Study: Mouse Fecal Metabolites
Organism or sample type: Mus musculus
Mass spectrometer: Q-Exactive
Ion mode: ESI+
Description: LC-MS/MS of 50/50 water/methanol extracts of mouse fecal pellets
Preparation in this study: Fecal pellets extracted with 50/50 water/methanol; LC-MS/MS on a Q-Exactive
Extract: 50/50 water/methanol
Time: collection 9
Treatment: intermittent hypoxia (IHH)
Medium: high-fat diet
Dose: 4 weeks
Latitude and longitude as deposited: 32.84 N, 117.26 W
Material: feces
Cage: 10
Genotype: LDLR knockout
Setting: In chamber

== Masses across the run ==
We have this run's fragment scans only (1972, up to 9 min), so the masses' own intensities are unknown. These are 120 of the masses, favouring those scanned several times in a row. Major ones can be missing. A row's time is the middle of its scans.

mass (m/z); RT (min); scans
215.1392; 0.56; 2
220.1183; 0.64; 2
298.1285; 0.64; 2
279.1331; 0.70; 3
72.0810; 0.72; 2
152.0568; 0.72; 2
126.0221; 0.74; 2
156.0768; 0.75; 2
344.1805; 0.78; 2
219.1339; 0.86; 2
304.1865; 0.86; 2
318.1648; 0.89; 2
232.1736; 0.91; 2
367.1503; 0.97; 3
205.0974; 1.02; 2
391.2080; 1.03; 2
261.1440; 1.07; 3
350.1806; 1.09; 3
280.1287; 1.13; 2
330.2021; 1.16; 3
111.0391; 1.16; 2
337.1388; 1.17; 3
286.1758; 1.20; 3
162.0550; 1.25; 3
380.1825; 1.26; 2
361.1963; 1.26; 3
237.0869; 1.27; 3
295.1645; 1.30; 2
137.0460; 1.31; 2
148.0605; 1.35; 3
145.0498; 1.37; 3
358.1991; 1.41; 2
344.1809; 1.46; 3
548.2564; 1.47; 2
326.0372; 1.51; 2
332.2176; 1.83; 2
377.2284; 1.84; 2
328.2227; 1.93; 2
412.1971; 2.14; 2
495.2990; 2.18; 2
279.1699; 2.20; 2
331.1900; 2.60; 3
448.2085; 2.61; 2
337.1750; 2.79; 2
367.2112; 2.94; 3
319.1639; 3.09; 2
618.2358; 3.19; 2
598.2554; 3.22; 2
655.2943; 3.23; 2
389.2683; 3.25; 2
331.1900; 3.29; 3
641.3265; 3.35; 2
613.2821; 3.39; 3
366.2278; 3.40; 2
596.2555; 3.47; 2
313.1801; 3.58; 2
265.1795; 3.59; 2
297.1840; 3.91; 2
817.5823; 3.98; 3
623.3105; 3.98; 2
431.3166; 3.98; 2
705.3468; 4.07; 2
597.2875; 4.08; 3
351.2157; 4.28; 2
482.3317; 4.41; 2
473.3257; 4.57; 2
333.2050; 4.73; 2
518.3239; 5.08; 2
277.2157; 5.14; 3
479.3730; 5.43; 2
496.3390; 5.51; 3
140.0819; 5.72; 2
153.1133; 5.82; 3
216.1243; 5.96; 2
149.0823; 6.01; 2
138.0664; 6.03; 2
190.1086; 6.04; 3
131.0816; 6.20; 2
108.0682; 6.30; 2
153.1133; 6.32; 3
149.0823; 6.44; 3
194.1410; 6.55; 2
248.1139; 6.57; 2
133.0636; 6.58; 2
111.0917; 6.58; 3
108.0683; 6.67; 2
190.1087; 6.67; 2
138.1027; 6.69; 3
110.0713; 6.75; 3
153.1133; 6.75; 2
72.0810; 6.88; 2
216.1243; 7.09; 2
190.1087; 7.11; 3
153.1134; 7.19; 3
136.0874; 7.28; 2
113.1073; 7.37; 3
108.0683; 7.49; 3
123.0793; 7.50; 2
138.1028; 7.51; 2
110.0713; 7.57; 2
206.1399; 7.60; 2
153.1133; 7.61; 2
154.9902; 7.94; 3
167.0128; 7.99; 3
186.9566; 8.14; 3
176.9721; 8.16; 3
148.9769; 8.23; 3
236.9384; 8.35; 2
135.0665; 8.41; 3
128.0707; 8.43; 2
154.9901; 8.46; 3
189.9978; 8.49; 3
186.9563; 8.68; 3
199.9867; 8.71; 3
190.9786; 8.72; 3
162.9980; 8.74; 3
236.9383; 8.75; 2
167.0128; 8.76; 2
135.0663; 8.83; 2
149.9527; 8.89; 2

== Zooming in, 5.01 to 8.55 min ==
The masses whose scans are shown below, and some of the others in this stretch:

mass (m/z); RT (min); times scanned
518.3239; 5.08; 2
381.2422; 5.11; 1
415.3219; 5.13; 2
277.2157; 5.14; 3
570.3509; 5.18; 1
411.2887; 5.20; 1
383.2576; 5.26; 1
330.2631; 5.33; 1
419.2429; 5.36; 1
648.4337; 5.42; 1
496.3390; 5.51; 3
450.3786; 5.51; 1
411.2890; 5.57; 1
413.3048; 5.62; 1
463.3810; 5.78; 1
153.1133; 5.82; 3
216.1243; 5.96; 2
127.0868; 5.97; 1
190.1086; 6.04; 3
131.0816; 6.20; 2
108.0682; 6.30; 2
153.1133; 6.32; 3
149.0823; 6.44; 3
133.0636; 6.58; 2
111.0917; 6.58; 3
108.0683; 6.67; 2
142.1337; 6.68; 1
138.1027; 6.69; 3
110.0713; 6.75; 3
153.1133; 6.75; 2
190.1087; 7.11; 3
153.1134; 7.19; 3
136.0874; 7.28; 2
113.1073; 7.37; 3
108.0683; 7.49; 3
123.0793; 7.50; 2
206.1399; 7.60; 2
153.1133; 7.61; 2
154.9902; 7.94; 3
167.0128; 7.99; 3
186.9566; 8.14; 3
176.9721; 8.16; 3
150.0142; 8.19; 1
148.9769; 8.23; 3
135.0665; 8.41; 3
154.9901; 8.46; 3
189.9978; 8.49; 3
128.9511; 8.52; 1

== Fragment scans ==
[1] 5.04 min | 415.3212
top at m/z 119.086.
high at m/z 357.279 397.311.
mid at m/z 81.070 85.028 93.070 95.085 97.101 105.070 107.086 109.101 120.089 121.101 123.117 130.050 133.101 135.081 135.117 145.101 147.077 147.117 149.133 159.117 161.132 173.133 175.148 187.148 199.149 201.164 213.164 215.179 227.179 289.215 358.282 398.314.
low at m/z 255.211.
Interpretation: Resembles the [M+H-H2O]+ spectrum of Methyl Deoxycholate (COC(=O)CCC(C)C1CCC2C3CCC4CC(O)CCC4(C)C3CC(O)C12C, m/z 389.3050); the precursor differs by +C2H2. 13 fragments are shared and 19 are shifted. That gives C27H43O3+. Treat the relationship as a lead only.
Fragment ions:
  m/z 81.070 C6H9+
  m/z 93.070 C7H9+
  m/z 95.085 C7H11+
  m/z 105.070 C8H9+
  m/z 107.086 C8H11+
  m/z 109.101 C8H13+
  m/z 119.086 C9H11+
  m/z 121.101 C9H13+
  m/z 123.117 C9H15+
  m/z 133.101 C10H13+
  m/z 135.117 C10H15+
  m/z 145.101 C11H13+
  m/z 147.117 C11H15+
  m/z 149.133 C11H17+
  m/z 159.117 C12H15+
  m/z 161.132 C12H17+
  m/z 173.133 C13H17+
  m/z 175.148 C13H19+
  m/z 187.148 C14H19+
  m/z 199.149 C15H19+
  m/z 201.164 C15H21+
  m/z 213.164 C16H21+
  m/z 215.179 C16H23+
  m/z 227.179 C17H23+
  m/z 255.211 C19H27+
  m/z 289.215 C19H29O2+
  m/z 357.279 C24H37O2+
  m/z 397.311 C27H41O2+

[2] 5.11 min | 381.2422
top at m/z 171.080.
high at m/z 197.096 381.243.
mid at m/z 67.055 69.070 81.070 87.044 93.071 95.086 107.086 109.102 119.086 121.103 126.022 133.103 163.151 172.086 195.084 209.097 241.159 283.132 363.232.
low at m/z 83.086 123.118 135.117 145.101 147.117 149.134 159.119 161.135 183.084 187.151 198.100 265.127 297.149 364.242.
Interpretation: Best ion formula, uncertain: C25H33O3+. Estimated probability 0.71.
Fragment ions:
  m/z 67.055 C5H7+
  m/z 69.070 C5H9+
  m/z 81.070 C6H9+
  m/z 87.044 C4H7O2+
  m/z 93.071 C7H9+
  m/z 95.086 C7H11+
  m/z 107.086 C8H11+
  m/z 109.102 C8H13+
  m/z 119.086 C9H11+
  m/z 135.117 C10H15+
  m/z 145.101 C11H13+
  m/z 147.117 C11H15+
  m/z 171.080 C12H11O+
  m/z 197.096 C14H13O+
  m/z 209.097 C15H13O+
  m/z 241.159 C17H21O+
  m/z 283.132 C18H19O3+
  m/z 297.149 C19H21O3+
  m/z 363.232 C25H31O2+
  m/z 381.243 C25H33O3+ precursor

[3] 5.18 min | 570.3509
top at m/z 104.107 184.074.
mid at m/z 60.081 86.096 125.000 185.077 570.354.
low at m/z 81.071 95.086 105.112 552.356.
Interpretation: Ion C30H53NO7P+, likely [M+H]+ of C30H52NO7P; structure open. Estimated probability 0.99. Likely class: Glycerophospholipids.
Fragment ions:
  m/z 60.081 C3H10N+
  m/z 86.096 C5H12N+
  m/z 104.107 C5H14NO+
  m/z 125.000 C2H6O4P+
  m/z 184.074 C5H15NO4P+
  m/z 570.354 C30H53NO7P+ precursor

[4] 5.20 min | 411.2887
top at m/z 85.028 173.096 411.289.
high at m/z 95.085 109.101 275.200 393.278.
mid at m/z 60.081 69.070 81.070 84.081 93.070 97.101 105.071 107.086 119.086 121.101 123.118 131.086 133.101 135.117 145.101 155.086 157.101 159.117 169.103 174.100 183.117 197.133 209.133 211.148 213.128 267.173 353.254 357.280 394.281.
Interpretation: Level 4: C27H39O3+.
Fragment ions:
  m/z 69.070 C5H9+
  m/z 81.070 C6H9+
  m/z 85.028 C4H5O2+
  m/z 93.070 C7H9+
  m/z 95.085 C7H11+
  m/z 97.101 C7H13+
  m/z 105.071 C8H9+
  m/z 107.086 C8H11+
  m/z 109.101 C8H13+
  m/z 119.086 C9H11+
  m/z 121.101 C9H13+
  m/z 131.086 C10H11+
  m/z 133.101 C10H13+
  m/z 135.117 C10H15+
  m/z 145.101 C11H13+
  m/z 155.086 C12H11+
  m/z 157.101 C12H13+
  m/z 159.117 C12H15+
  m/z 173.096 C12H13O+
  m/z 183.117 C14H15+
  m/z 197.133 C15H17+
  m/z 209.133 C16H17+
  m/z 211.148 C16H19+
  m/z 213.128 C15H17O+
  m/z 267.173 C19H23O+
  m/z 275.200 C18H27O2+
  m/z 357.280 C24H37O2+
  m/z 393.278 C27H37O2+
  m/z 411.289 C27H39O3+ precursor

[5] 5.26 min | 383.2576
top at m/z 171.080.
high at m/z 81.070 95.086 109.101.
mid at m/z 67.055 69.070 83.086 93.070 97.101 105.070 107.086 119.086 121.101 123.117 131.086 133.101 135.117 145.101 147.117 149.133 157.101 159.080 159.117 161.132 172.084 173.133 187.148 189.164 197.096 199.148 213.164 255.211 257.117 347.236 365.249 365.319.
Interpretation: Precursor ion composition C25H35O3+; no structure assigned.
Fragment ions:
  m/z 67.055 C5H7+
  m/z 69.070 C5H9+
  m/z 81.070 C6H9+
  m/z 83.086 C6H11+
  m/z 93.070 C7H9+
  m/z 95.086 C7H11+
  m/z 97.101 C7H13+
  m/z 105.070 C8H9+
  m/z 107.086 C8H11+
  m/z 109.101 C8H13+
  m/z 119.086 C9H11+
  m/z 121.101 C9H13+
  m/z 123.117 C9H15+
  m/z 131.086 C10H11+
  m/z 133.101 C10H13+
  m/z 135.117 C10H15+
  m/z 145.101 C11H13+
  m/z 147.117 C11H15+
  m/z 149.133 C11H17+
  m/z 157.101 C12H13+
  m/z 159.080 C11H11O+
  m/z 159.117 C12H15+
  m/z 161.132 C12H17+
  m/z 171.080 C12H11O+
  m/z 173.133 C13H17+
  m/z 187.148 C14H19+
  m/z 189.164 C14H21+
  m/z 197.096 C14H13O+
  m/z 199.148 C15H19+
  m/z 213.164 C16H21+
  m/z 255.211 C19H27+
  m/z 257.117 C16H17O3+
  m/z 347.236 C25H31O+
  m/z 365.249 C25H33O2+

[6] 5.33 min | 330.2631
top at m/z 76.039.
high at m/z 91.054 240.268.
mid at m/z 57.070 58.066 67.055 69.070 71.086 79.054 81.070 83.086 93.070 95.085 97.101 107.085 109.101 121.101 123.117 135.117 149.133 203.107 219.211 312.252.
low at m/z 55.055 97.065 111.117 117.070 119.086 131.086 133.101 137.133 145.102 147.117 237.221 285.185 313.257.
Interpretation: Formula C18H35NO4, ion [M+H]+. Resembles 3-hydroxyhexadecanoyl glycine (CCCCCCCCCCCCCC(O)CC(=O)NCC(=O)O) but not peak for peak; possibly an isomer. Branching and double-bond position are not determined by this spectrum. (Organic acids and derivatives > Carboxylic acids and derivatives).
Fragment ions:
  m/z 55.055 C4H7+
  m/z 57.070 C4H9+
  m/z 67.055 C5H7+
  m/z 69.070 C5H9+
  m/z 71.086 C5H11+
  m/z 76.039 C2H6NO2+
  m/z 79.054 C6H7+
  m/z 81.070 C6H9+
  m/z 83.086 C6H11+
  m/z 93.070 C7H9+
  m/z 95.085 C7H11+
  m/z 97.065 C6H9O+
  m/z 97.101 C7H13+
  m/z 107.085 C8H11+
  m/z 109.101 C8H13+
  m/z 111.117 C8H15+
  m/z 121.101 C9H13+
  m/z 123.117 C9H15+
  m/z 135.117 C10H15+
  m/z 137.133 C10H17+
  m/z 149.133 C11H17+
  m/z 219.211 C16H27+
  m/z 237.221 C16H29O+
  m/z 312.252 C18H34NO3+

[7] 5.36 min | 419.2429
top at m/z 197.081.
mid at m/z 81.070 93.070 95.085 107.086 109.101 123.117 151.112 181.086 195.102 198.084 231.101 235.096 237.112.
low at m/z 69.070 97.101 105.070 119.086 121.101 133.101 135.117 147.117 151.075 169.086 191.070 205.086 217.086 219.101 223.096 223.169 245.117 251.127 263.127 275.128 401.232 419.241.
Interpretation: Composition C24H35O6+; not identified further. Estimated probability 0.99. Likely class: Prenol lipids.
Fragment ions:
  m/z 81.070 C6H9+
  m/z 93.070 C7H9+
  m/z 95.085 C7H11+
  m/z 107.086 C8H11+
  m/z 109.101 C8H13+
  m/z 123.117 C9H15+
  m/z 133.101 C10H13+
  m/z 151.075 C9H11O2+
  m/z 151.112 C10H15O+
  m/z 169.086 C9H13O3+
  m/z 181.086 C10H13O3+
  m/z 195.102 C11H15O3+
  m/z 197.081 C10H13O4+
  m/z 219.101 C13H15O3+
  m/z 231.101 C14H15O3+
  m/z 235.096 C13H15O4+
  m/z 237.112 C13H17O4+
  m/z 419.241 C24H35O6+ precursor

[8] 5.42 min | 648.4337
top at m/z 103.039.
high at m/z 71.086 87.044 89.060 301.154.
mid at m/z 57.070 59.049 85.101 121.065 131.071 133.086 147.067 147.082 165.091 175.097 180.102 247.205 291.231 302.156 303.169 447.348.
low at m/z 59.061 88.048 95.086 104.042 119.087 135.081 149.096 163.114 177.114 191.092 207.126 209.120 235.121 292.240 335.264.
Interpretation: Composition C33H62NO11+; not identified further. Estimated probability 1.00. Likely class: Phenol ethers.
Fragment ions:
  m/z 57.070 C4H9+
  m/z 59.049 C3H7O+
  m/z 71.086 C5H11+
  m/z 85.101 C6H13+
  m/z 87.044 C4H7O2+
  m/z 89.060 C4H9O2+
  m/z 103.039 C4H7O3+
  m/z 121.065 C8H9O+
  m/z 131.071 C6H11O3+
  m/z 133.086 C6H13O3+
  m/z 165.091 C10H13O2+
  m/z 175.097 C8H15O4+
  m/z 180.102 C10H14NO2+
  m/z 247.205 C17H27O+
  m/z 291.231 C19H31O2+

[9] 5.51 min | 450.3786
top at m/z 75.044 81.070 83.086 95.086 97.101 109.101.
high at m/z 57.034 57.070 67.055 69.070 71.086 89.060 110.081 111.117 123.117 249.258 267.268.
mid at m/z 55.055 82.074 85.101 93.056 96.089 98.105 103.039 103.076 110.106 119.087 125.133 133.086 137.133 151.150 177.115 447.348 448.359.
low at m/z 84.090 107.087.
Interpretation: Ion C24H52NO6+, likely [M+NH4]+ of C24H48O6; structure open. Estimated probability 0.95. Likely class: Fatty Acyls.
Fragment ions:
  m/z 55.055 C4H7+
  m/z 57.034 C3H5O+
  m/z 57.070 C4H9+
  m/z 67.055 C5H7+
  m/z 69.070 C5H9+
  m/z 71.086 C5H11+
  m/z 75.044 C3H7O2+
  m/z 81.070 C6H9+
  m/z 83.086 C6H11+
  m/z 85.101 C6H13+
  m/z 93.056 C3H9O3+
  m/z 95.086 C7H11+
  m/z 97.101 C7H13+
  m/z 103.039 C4H7O3+
  m/z 103.076 C5H11O2+
  m/z 107.087 C8H11+
  m/z 109.101 C8H13+
  m/z 111.117 C8H15+
  m/z 123.117 C9H15+
  m/z 125.133 C9H17+
  m/z 137.133 C10H17+

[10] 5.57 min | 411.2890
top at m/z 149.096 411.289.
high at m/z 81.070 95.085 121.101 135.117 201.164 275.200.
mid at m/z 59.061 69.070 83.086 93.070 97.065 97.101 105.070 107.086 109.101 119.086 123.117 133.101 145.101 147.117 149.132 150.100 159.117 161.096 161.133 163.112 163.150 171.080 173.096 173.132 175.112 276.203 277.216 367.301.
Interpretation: Composition C27H39O3+; not identified further. Estimated probability 0.93.
Fragment ions:
  m/z 69.070 C5H9+
  m/z 81.070 C6H9+
  m/z 83.086 C6H11+
  m/z 93.070 C7H9+
  m/z 95.085 C7H11+
  m/z 97.065 C6H9O+
  m/z 97.101 C7H13+
  m/z 105.070 C8H9+
  m/z 107.086 C8H11+
  m/z 109.101 C8H13+
  m/z 119.086 C9H11+
  m/z 121.101 C9H13+
  m/z 123.117 C9H15+
  m/z 133.101 C10H13+
  m/z 135.117 C10H15+
  m/z 145.101 C11H13+
  m/z 147.117 C11H15+
  m/z 149.096 C10H13O+
  m/z 149.132 C11H17+
  m/z 159.117 C12H15+
  m/z 161.096 C11H13O+
  m/z 161.133 C12H17+
  m/z 163.112 C11H15O+
  m/z 171.080 C12H11O+
  m/z 173.096 C12H13O+
  m/z 173.132 C13H17+
  m/z 175.112 C12H15O+
  m/z 201.164 C15H21+
  m/z 275.200 C18H27O2+
  m/z 277.216 C18H29O2+
  m/z 367.301 C26H39O+
  m/z 411.289 C27H39O3+ precursor

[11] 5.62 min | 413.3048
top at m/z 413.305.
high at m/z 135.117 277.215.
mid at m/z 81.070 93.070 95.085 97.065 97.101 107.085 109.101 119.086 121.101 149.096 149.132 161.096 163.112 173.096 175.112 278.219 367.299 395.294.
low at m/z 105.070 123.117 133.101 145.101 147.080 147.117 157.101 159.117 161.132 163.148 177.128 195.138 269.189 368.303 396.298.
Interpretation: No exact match. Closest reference: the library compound, CC(CCC(=O)O)C1CCC2C3=CC=C4CC(=O)CCC4(C)C3CCC21C ([M+H]+ 371.2581), shifted by +42.0470 (+C3H6). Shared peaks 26, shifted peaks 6. That gives C27H40O3 ([M+H]+). The formula is firmer than the structure.
Fragment ions:
  m/z 95.085 C7H11+
  m/z 97.065 C6H9O+
  m/z 105.070 C8H9+
  m/z 107.085 C8H11+
  m/z 119.086 C9H11+
  m/z 121.101 C9H13+
  m/z 133.101 C10H13+
  m/z 135.117 C10H15+
  m/z 145.101 C11H13+
  m/z 147.080 C10H11O+
  m/z 147.117 C11H15+
  m/z 149.096 C10H13O+
  m/z 149.132 C11H17+
  m/z 157.101 C12H13+
  m/z 159.117 C12H15+
  m/z 161.096 C11H13O+
  m/z 161.132 C12H17+
  m/z 163.112 C11H15O+
  m/z 163.148 C12H19+
  m/z 173.096 C12H13O+
  m/z 175.112 C12H15O+
  m/z 177.128 C12H17O+
  m/z 195.138 C12H19O2+
  m/z 277.215 C18H29O2+
  m/z 395.294 C27H39O2+
  m/z 413.305 C27H41O3+ precursor

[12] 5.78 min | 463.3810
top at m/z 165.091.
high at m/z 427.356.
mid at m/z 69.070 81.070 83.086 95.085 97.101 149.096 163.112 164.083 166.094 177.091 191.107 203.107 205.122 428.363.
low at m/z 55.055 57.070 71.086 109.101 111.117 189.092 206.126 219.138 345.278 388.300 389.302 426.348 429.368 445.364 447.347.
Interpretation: Best ion formula, uncertain: C29H51O4+. Another ion of the same compound would help confirm this. Estimated probability 0.63.
Fragment ions:
  m/z 57.070 C4H9+
  m/z 69.070 C5H9+
  m/z 81.070 C6H9+
  m/z 83.086 C6H11+
  m/z 95.085 C7H11+
  m/z 97.101 C7H13+
  m/z 109.101 C8H13+
  m/z 111.117 C8H15+
  m/z 149.096 C10H13O+
  m/z 163.112 C11H15O+
  m/z 165.091 C10H13O2+
  m/z 177.091 C11H13O2+
  m/z 191.107 C12H15O2+
  m/z 203.107 C13H15O2+
  m/z 205.122 C13H17O2+
  m/z 427.356 C29H47O2+

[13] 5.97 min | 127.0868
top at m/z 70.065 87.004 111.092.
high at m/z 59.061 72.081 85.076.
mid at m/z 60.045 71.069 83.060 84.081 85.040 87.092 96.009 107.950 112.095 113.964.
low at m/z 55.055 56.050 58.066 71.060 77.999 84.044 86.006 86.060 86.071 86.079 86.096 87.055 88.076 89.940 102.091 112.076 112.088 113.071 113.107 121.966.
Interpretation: Composition C6H11N2O+; not identified further.

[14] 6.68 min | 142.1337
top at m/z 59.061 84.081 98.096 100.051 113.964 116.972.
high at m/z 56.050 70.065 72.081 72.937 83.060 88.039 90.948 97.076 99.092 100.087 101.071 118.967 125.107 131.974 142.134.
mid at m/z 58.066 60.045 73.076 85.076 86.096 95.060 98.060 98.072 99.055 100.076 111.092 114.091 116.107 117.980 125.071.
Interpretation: Composition C7H16N3+; not identified further. Estimated probability 0.96.
Fragment ions:
  m/z 56.050 C3H6N+
  m/z 58.066 C3H8N+
  m/z 59.061 C2H7N2+
  m/z 70.065 C4H8N+
  m/z 72.081 C4H10N+
  m/z 73.076 C3H9N2+
  m/z 83.060 C4H7N2+
  m/z 84.081 C5H10N+
  m/z 85.076 C4H9N2+
  m/z 86.096 C5H12N+
  m/z 97.076 C5H9N2+
  m/z 98.072 C4H8N3+
  m/z 98.096 C6H12N+
  m/z 99.092 C5H11N2+
  m/z 100.087 C4H10N3+
  m/z 111.092 C6H11N2+
  m/z 125.107 C7H13N2+
  m/z 142.134 C7H16N3+ precursor

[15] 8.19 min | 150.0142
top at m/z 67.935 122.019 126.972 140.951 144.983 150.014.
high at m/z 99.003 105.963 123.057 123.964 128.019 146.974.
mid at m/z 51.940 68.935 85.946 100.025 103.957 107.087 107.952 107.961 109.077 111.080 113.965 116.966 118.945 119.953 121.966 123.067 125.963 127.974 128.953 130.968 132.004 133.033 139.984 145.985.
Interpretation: Reads as inorganic or metal-containing ion. Estimated probability 0.80.

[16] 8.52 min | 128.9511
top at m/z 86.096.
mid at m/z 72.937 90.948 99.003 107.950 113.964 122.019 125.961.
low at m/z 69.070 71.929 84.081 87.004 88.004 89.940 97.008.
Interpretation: Probably not a sample metabolite as such: iron adduct ion, FeC2H3NO2+. Estimated probability 0.97.

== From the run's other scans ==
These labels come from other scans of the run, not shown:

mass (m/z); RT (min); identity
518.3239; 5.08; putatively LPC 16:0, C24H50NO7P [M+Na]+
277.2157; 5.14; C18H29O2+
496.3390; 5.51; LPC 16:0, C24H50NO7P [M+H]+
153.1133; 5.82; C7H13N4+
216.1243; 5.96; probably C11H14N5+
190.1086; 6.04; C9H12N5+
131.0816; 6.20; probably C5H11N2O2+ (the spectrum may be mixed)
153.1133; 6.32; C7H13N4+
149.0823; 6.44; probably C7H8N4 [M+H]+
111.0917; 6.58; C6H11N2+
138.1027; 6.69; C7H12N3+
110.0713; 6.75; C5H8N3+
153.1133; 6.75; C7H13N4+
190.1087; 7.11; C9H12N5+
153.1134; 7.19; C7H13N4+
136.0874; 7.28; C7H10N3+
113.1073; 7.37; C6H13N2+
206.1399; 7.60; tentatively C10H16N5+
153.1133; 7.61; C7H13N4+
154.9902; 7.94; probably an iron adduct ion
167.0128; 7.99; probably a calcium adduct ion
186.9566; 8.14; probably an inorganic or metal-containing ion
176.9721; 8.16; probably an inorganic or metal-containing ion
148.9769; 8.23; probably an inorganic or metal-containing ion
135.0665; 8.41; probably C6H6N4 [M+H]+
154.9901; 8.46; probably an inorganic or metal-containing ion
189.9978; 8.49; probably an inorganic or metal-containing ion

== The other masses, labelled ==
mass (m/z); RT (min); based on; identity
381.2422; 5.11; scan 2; tentatively C25H33O3+
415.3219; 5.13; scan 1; C27H43O3+
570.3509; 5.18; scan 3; probably C30H52NO7P [M+H]+
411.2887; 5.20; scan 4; C27H39O3+
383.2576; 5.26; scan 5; C25H35O3+
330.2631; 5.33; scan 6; tentatively 3-hydroxyhexadecanoyl glycine or an isomer, C18H35NO4 [M+H]+
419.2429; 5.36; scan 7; C24H35O6+
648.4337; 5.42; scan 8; C33H62NO11+
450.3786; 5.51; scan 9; probably C24H48O6 [M+NH4]+
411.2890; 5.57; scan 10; C27H39O3+
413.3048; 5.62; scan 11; probably C27H40O3 [M+H]+
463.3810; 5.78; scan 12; tentatively C29H51O4+
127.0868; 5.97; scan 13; probably C6H11N2O+
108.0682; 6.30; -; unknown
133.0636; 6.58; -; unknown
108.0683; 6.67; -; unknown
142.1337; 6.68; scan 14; C7H16N3+
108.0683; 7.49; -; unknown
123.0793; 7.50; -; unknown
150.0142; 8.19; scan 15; probably an inorganic or metal-containing ion
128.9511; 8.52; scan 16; probably an iron adduct ion